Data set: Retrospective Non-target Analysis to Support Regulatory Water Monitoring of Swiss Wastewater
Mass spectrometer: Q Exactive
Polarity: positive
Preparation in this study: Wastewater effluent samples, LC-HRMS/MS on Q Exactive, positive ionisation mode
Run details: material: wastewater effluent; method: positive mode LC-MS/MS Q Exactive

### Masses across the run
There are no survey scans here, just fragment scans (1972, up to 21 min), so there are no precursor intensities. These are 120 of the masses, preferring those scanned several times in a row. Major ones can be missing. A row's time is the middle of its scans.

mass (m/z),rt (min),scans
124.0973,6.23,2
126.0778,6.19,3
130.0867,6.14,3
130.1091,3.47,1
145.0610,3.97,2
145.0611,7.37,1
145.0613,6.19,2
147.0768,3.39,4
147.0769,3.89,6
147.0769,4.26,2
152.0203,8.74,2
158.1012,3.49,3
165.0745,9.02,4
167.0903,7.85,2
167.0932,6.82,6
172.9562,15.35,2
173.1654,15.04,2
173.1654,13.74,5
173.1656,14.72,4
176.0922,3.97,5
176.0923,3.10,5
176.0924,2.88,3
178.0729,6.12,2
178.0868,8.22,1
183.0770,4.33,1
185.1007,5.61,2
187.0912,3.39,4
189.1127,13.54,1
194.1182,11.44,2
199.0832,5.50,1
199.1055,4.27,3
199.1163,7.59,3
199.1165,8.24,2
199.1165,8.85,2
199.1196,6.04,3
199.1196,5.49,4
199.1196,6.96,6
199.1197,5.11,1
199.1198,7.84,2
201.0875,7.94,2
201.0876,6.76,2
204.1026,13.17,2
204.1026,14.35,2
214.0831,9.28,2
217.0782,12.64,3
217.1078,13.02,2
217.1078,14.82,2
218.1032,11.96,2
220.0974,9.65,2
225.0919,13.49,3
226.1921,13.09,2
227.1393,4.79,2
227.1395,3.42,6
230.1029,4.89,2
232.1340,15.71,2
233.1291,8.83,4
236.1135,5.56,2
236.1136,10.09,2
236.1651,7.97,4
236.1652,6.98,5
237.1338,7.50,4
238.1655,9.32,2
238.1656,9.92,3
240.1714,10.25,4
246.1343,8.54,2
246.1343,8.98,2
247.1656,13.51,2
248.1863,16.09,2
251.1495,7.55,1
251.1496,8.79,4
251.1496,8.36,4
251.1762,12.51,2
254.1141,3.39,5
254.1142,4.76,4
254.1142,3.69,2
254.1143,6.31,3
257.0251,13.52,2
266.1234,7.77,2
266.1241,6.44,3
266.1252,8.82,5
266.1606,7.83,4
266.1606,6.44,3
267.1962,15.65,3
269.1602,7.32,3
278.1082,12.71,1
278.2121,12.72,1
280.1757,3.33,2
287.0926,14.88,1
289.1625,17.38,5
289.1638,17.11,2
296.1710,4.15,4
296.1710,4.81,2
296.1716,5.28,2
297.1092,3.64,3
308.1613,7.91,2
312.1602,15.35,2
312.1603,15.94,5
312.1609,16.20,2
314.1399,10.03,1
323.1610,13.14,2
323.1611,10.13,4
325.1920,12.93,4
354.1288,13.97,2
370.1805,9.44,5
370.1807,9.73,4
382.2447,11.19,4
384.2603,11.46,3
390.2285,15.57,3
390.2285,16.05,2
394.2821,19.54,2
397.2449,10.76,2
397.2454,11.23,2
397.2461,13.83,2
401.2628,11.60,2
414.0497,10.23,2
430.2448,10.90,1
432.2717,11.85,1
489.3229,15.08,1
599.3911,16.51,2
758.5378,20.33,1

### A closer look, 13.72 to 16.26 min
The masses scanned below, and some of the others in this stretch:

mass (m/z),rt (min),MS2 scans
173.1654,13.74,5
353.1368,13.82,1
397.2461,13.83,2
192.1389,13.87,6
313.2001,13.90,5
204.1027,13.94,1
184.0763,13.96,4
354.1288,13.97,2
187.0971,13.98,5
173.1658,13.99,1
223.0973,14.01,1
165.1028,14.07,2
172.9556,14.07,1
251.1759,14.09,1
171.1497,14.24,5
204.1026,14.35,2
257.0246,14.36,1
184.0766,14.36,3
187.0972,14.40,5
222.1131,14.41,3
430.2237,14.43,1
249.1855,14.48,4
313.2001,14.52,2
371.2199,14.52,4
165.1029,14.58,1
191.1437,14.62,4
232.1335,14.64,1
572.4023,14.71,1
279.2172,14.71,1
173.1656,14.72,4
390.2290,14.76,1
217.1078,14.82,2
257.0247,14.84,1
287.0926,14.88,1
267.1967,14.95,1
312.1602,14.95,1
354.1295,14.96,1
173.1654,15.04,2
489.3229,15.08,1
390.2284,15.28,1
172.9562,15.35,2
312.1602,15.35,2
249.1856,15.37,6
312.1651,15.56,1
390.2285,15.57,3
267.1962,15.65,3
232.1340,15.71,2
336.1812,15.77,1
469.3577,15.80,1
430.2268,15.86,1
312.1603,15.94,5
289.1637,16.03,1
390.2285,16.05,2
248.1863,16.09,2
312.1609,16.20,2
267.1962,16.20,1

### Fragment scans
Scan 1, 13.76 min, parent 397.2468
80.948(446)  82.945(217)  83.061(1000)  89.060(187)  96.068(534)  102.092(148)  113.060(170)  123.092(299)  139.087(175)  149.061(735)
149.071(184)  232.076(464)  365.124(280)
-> Small ions: 139.087 C7H11N2O+, 123.092 C7H11N2+, 102.092 C5H12NO+, 89.060 C4H9O2+, 83.061 C4H7N2+. Formula: undetermined. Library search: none.

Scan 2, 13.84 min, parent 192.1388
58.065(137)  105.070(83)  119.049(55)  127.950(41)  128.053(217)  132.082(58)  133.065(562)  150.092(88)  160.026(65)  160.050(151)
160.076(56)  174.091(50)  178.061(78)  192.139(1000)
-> Ion formula C12H18NO+; adduct and structure open.
Peaks: 192.139 = precursor; 150.092 = C9H12NO+; 133.065 = C9H9O+; 132.082 = C9H10N+; 119.049 = C8H7O+; 105.070 = C8H9+; 58.065 = C3H8N+

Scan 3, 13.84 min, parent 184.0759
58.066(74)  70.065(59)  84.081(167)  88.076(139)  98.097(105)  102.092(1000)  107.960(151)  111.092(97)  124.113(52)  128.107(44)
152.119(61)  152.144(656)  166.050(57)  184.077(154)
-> Small ions: 111.092 C6H11N2+, 88.076 C4H10NO+, 58.066 C3H8N+. Formula: undetermined. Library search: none.

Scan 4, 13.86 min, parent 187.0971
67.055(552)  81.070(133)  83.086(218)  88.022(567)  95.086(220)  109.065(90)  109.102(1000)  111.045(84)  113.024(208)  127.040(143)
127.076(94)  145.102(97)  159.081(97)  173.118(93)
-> C9H15O4+; most likely C9H14O4 as [M+H]+. No structure assigned.
Peaks: 127.076 = C7H11O2+; 127.040 = C6H7O3+; 113.024 = C5H5O3+; 111.045 = C6H7O2+; 109.102 = C8H13+; 109.065 = C7H9O+; 95.086 = C7H11+; 83.086 = C6H11+; 81.070 = C6H9+; 67.055 = C5H7+

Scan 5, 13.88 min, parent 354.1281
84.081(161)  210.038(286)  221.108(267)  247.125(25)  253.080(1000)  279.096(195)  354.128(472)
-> C19H20N3O2S+; most likely C19H19N3O2S as [M+H]+. No structure assigned. Class: Benzothiazepines.
Ranked candidates for C19H19N3O2S [M+H]+: O=C(O)CN1CCN(C2=Nc3ccccc3Sc3ccccc32)CC1 (in silico) 0.20; none of these 0.80
Peaks: 354.128 = precursor; 279.096 = C17H15N2S+; 253.080 = C15H13N2S+; 221.108 = C15H13N2+; 210.038 = C13H8NS+; 84.081 = C5H10N+

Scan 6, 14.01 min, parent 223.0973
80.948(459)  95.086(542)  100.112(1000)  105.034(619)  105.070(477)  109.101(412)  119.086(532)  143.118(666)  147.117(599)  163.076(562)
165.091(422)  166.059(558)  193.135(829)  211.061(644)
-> C12H15O4+; most likely C12H14O4 as [M+H]+. No structure assigned.
Peaks: 165.091 = C10H13O2+; 163.076 = C10H11O2+; 119.086 = C9H11+; 109.101 = C8H13+; 105.070 = C8H9+; 105.034 = C7H5O+; 95.086 = C7H11+

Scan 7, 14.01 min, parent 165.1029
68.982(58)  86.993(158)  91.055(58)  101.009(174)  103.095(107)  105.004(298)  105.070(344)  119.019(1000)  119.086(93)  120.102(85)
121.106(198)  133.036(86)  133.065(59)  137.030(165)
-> Ion formula probably C9H13N2O+. This spectrum alone may not be enough to confirm it.

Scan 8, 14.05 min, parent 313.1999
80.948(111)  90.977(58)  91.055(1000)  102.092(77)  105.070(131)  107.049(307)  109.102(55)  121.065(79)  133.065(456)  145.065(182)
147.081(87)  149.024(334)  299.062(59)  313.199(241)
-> Small ions: 121.065 C8H9O+, 109.102 C8H13+, 107.049 C7H7O+, 105.070 C8H9+, 102.092 C5H12NO+, 91.055 C7H7+. Formula: undetermined. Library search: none.

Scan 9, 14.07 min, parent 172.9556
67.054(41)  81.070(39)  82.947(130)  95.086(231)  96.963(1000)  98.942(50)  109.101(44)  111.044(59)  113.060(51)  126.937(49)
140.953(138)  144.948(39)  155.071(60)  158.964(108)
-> Formula: undetermined. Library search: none.

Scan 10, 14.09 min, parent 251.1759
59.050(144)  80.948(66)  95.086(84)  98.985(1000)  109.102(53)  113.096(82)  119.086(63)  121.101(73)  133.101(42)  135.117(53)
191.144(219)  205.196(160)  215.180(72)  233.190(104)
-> Ion formula probably C14H23N2O2+. This spectrum alone may not be enough to confirm it. Some main peaks are unassigned, so the spectrum may be mixed.

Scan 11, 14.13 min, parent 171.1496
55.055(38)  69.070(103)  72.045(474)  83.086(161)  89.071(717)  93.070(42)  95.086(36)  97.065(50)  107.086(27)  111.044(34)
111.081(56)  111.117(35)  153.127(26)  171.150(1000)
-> Tentatively 3-Cyclohexyl-1,1-dimethylurea, CN(C)C(=O)NC1CCCCC1 (C9H18N2O, [M+H]+).
Ranked candidates for C9H18N2O [M+H]+: 3-Cyclohexyl-1,1-dimethylurea, CN(C)C(=O)NC1CCCCC1 0.59; none of these 0.41
Peaks: 171.150 = precursor; 111.117 = C8H15+; 111.081 = C7H11O+; 97.065 = C6H9O+; 95.086 = C7H11+; 93.070 = C7H9+; 89.071 = C3H9N2O+; 83.086 = C6H11+; 72.045 = C3H6NO+; 69.070 = C5H9+; 55.055 = C4H7+

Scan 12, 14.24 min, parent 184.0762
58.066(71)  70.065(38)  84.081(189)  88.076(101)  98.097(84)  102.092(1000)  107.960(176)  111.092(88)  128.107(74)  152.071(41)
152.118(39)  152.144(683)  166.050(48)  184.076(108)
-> Small ions: 111.092 C6H11N2+, 88.076 C4H10NO+, 58.066 C3H8N+. Formula: undetermined. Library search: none.

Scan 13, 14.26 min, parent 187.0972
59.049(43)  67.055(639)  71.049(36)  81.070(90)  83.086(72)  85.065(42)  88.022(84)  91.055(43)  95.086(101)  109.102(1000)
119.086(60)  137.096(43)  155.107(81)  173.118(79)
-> C9H15O4+; most likely C9H14O4 as [M+H]+. No structure assigned.
Peaks: 109.102 = C8H13+; 95.086 = C7H11+; 91.055 = C7H7+; 85.065 = C5H9O+; 83.086 = C6H11+; 81.070 = C6H9+; 67.055 = C5H7+; 59.049 = C3H7O+

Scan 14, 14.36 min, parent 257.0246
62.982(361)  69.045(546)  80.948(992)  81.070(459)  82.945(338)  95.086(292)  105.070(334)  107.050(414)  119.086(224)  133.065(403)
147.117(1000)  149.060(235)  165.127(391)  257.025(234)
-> Small ions: 107.050 C7H7O+, 105.070 C8H9+, 69.045 C3H5N2+. Formula: undetermined. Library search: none.

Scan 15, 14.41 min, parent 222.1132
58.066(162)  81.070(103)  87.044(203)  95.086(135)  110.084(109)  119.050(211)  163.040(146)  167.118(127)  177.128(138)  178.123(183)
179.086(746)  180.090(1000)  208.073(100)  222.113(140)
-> Ion formula probably C12H16NO3+.

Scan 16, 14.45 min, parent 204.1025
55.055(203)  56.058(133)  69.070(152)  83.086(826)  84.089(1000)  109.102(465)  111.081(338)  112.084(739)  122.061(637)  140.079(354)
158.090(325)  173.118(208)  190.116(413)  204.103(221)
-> Ion formula probably C12H14NO2+. This scan alone may not settle the call.

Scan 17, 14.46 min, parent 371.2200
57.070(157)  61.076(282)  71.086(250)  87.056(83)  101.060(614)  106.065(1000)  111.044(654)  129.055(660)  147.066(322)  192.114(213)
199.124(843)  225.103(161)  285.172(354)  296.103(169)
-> Tentatively CN(C)NC(=O)Nc1ccc(Cc2ccc(NC(=O)NN(C)C)cc2)cc1 (C19H26N6O2, [M+H]+).
Ranked candidates for C19H26N6O2 [M+H]+: CN(C)NC(=O)Nc1ccc(Cc2ccc(NC(=O)NN(C)C)cc2)cc1 0.53; none of these 0.47
Peaks: 285.172 = C16H21N4O+; 225.103 = C14H13N2O+; 199.124 = C13H15N2+; 192.114 = C10H14N3O+; 111.044 = C6H7O2+; 106.065 = C7H8N+; 101.060 = C5H9O2+; 87.056 = C3H7N2O+; 71.086 = C5H11+; 61.076 = C2H9N2+; 57.070 = C4H9+

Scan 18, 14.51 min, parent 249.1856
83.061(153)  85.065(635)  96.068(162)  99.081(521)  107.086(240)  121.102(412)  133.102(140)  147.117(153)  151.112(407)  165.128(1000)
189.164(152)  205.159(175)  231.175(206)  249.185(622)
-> C16H25O2+; most likely C16H24O2 as [M+H]+. No structure assigned.
Peaks: 249.185 = precursor; 231.175 = C16H23O+; 205.159 = C14H21O+; 189.164 = C14H21+; 165.128 = C11H17O+; 151.112 = C10H15O+; 147.117 = C11H15+; 133.102 = C10H13+; 121.102 = C9H13+; 107.086 = C8H11+; 99.081 = C6H11O+; 85.065 = C5H9O+

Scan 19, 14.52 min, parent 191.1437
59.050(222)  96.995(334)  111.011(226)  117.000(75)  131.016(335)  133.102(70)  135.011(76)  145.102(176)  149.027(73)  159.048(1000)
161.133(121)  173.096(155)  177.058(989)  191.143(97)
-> Ion formula probably C13H19O+. Some main peaks are unassigned, so the spectrum may be mixed.

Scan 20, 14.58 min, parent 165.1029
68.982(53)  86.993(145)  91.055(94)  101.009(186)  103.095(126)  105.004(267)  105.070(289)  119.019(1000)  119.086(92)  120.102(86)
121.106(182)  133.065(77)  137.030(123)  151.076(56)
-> Ion formula probably C9H13N2O+. This spectrum alone may not be enough to confirm it.

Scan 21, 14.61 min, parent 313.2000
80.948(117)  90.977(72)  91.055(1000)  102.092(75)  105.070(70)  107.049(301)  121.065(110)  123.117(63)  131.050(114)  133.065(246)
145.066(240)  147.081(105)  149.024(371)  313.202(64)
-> Small ions: 123.117 C9H15+, 121.065 C8H9O+, 107.049 C7H7O+, 105.070 C8H9+, 102.092 C5H12NO+, 91.055 C7H7+. Formula: undetermined. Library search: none.

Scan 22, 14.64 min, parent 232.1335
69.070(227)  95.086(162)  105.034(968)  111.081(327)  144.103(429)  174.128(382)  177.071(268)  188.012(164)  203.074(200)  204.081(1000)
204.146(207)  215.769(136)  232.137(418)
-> Small ions: 174.128 C12H16N+, 111.081 C7H11O+, 95.086 C7H11+, 69.070 C5H9+. Formula: undetermined. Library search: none.

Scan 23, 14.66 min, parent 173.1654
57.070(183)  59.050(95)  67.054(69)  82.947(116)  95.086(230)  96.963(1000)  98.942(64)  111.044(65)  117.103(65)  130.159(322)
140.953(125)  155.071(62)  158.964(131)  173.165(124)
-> C9H21N2O+; most likely C9H20N2O as [M+H]+. No structure assigned.

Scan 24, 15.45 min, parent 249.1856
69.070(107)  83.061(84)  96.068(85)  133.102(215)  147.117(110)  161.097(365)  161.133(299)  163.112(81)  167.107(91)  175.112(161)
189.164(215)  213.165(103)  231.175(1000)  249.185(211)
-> C16H25O2+; most likely C16H24O2 as [M+H]+. No structure assigned.
Peaks: 249.185 = precursor; 231.175 = C16H23O+; 213.165 = C16H21+; 189.164 = C14H21+; 175.112 = C12H15O+; 167.107 = C10H15O2+; 163.112 = C11H15O+; 161.133 = C12H17+; 161.097 = C11H13O+; 147.117 = C11H15+; 133.102 = C10H13+; 69.070 = C5H9+

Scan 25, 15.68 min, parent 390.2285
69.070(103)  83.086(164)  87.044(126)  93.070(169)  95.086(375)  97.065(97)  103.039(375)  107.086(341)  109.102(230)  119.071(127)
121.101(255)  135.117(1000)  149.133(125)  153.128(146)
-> Ion formula probably C22H32NO5+.
Peaks: 153.128 = C10H17O+; 149.133 = C11H17+; 135.117 = C10H15+; 121.101 = C9H13+; 119.071 = C5H11O3+; 109.102 = C8H13+; 107.086 = C8H11+; 103.039 = C4H7O3+; 97.065 = C6H9O+; 95.086 = C7H11+; 93.070 = C7H9+; 87.044 = C4H7O2+; 83.086 = C6H11+; 69.070 = C5H9+

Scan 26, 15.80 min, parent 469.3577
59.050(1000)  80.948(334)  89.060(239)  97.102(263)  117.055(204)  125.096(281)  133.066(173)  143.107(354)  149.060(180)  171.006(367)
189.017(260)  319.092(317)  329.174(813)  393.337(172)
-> Small ions: 143.107 C8H15O2+, 125.096 C8H13O+, 97.102 C7H13+, 89.060 C4H9O2+, 59.050 C3H7O+. Formula: undetermined. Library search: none.

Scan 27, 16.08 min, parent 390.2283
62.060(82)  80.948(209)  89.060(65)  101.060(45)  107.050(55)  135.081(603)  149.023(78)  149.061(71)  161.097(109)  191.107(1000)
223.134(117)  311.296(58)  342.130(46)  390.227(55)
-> C22H32NO5+; most likely C22H28O5 as [M+NH4]+. No structure assigned. Class: Benzene and substituted derivatives.
Ranked candidates for C22H28O5 [M+NH4]+: COCC(O)COc1ccc(C(C)(C)c2ccc(OCC3CO3)cc2)cc1 0.46; COC(CO)COc1ccc(C(C)(C)c2ccc(OCC3CO3)cc2)cc1 0.10; none of these 0.44
Peaks: 390.227 = precursor; 223.134 = C13H19O3+; 191.107 = C12H15O2+; 161.097 = C11H13O+; 149.061 = C9H9O2+; 149.023 = C8H5O3+; 135.081 = C9H11O+; 107.050 = C7H7O+; 101.060 = C5H9O2+

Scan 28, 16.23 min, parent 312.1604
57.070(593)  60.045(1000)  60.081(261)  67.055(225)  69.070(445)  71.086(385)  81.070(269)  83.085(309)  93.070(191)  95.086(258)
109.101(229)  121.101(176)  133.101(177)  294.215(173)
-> Ion formula C19H22NO3+; adduct and structure open.
Peaks: 133.101 = C10H13+; 121.101 = C9H13+; 109.101 = C8H13+; 95.086 = C7H11+; 93.070 = C7H9+; 83.085 = C6H11+; 81.070 = C6H9+; 71.086 = C5H11+; 69.070 = C5H9+; 67.055 = C5H7+; 60.081 = C3H10N+; 60.045 = C2H6NO+; 57.070 = C4H9+

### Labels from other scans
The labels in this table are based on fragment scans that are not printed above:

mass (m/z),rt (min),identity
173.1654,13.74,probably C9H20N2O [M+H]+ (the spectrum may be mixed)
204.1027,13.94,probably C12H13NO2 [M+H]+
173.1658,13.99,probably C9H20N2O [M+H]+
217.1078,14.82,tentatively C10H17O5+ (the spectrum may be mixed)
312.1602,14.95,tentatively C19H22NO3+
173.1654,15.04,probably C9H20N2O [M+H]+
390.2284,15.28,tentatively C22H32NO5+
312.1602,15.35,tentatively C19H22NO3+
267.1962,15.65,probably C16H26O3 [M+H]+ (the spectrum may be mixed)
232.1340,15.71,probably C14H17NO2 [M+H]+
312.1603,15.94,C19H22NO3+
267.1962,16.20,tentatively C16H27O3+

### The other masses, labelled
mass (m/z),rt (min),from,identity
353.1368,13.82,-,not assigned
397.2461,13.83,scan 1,not assigned
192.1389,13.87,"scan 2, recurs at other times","C12H18NO+ (perhaps background, or a peak's tail)"
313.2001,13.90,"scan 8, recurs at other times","not assigned (perhaps background, or a peak's tail)"
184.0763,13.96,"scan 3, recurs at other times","not assigned (perhaps background, or a peak's tail)"
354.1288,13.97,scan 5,probably C19H19N3O2S [M+H]+
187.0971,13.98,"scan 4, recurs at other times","probably C9H14O4 [M+H]+ (perhaps background, or a peak's tail)"
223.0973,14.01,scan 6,probably C12H14O4 [M+H]+
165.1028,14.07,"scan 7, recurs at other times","tentatively C9H13N2O+ (perhaps background, or a peak's tail)"
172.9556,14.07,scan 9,not assigned
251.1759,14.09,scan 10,tentatively C14H23N2O2+ (the spectrum may be mixed)
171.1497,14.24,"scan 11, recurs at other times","tentatively 3-Cyclohexyl-1,1-dimethylurea, C9H18N2O [M+H]+ (perhaps background, or a peak's tail)"
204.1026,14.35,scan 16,tentatively C12H14NO2+
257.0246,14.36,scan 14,not assigned
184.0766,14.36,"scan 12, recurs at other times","not assigned (perhaps background, or a peak's tail)"
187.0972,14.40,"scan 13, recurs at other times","probably C9H14O4 [M+H]+ (perhaps background, or a peak's tail)"
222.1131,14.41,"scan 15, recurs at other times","tentatively C12H16NO3+ (perhaps background, or a peak's tail)"
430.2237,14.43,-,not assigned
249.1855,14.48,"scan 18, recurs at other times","probably C16H24O2 [M+H]+ (perhaps background, or a peak's tail)"
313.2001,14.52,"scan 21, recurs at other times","not assigned (perhaps background, or a peak's tail)"
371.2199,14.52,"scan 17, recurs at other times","tentatively CN(C)NC(=O)Nc1ccc(Cc2ccc(NC(=O)NN(C)C)cc2)cc1, C19H26N6O2 [M+H]+ (perhaps background, or a peak's tail)"
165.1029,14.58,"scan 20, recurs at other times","tentatively C9H13N2O+ (perhaps background, or a peak's tail)"
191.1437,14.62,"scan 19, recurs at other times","tentatively C13H19O+ (the spectrum may be mixed) (perhaps background, or a peak's tail)"
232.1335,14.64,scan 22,not assigned
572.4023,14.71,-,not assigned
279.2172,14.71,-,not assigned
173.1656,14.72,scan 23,probably C9H20N2O [M+H]+
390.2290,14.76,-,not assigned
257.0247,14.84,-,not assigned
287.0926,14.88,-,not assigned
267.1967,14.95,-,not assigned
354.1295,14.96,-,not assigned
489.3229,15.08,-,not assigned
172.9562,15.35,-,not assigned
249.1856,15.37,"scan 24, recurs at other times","probably C16H24O2 [M+H]+ (perhaps background, or a peak's tail)"
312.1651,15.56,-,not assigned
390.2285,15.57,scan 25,tentatively C22H32NO5+
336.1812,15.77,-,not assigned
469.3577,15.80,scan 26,not assigned
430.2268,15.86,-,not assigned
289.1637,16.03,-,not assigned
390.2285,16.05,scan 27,probably C22H28O5 [M+NH4]+
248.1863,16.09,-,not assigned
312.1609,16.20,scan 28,C19H22NO3+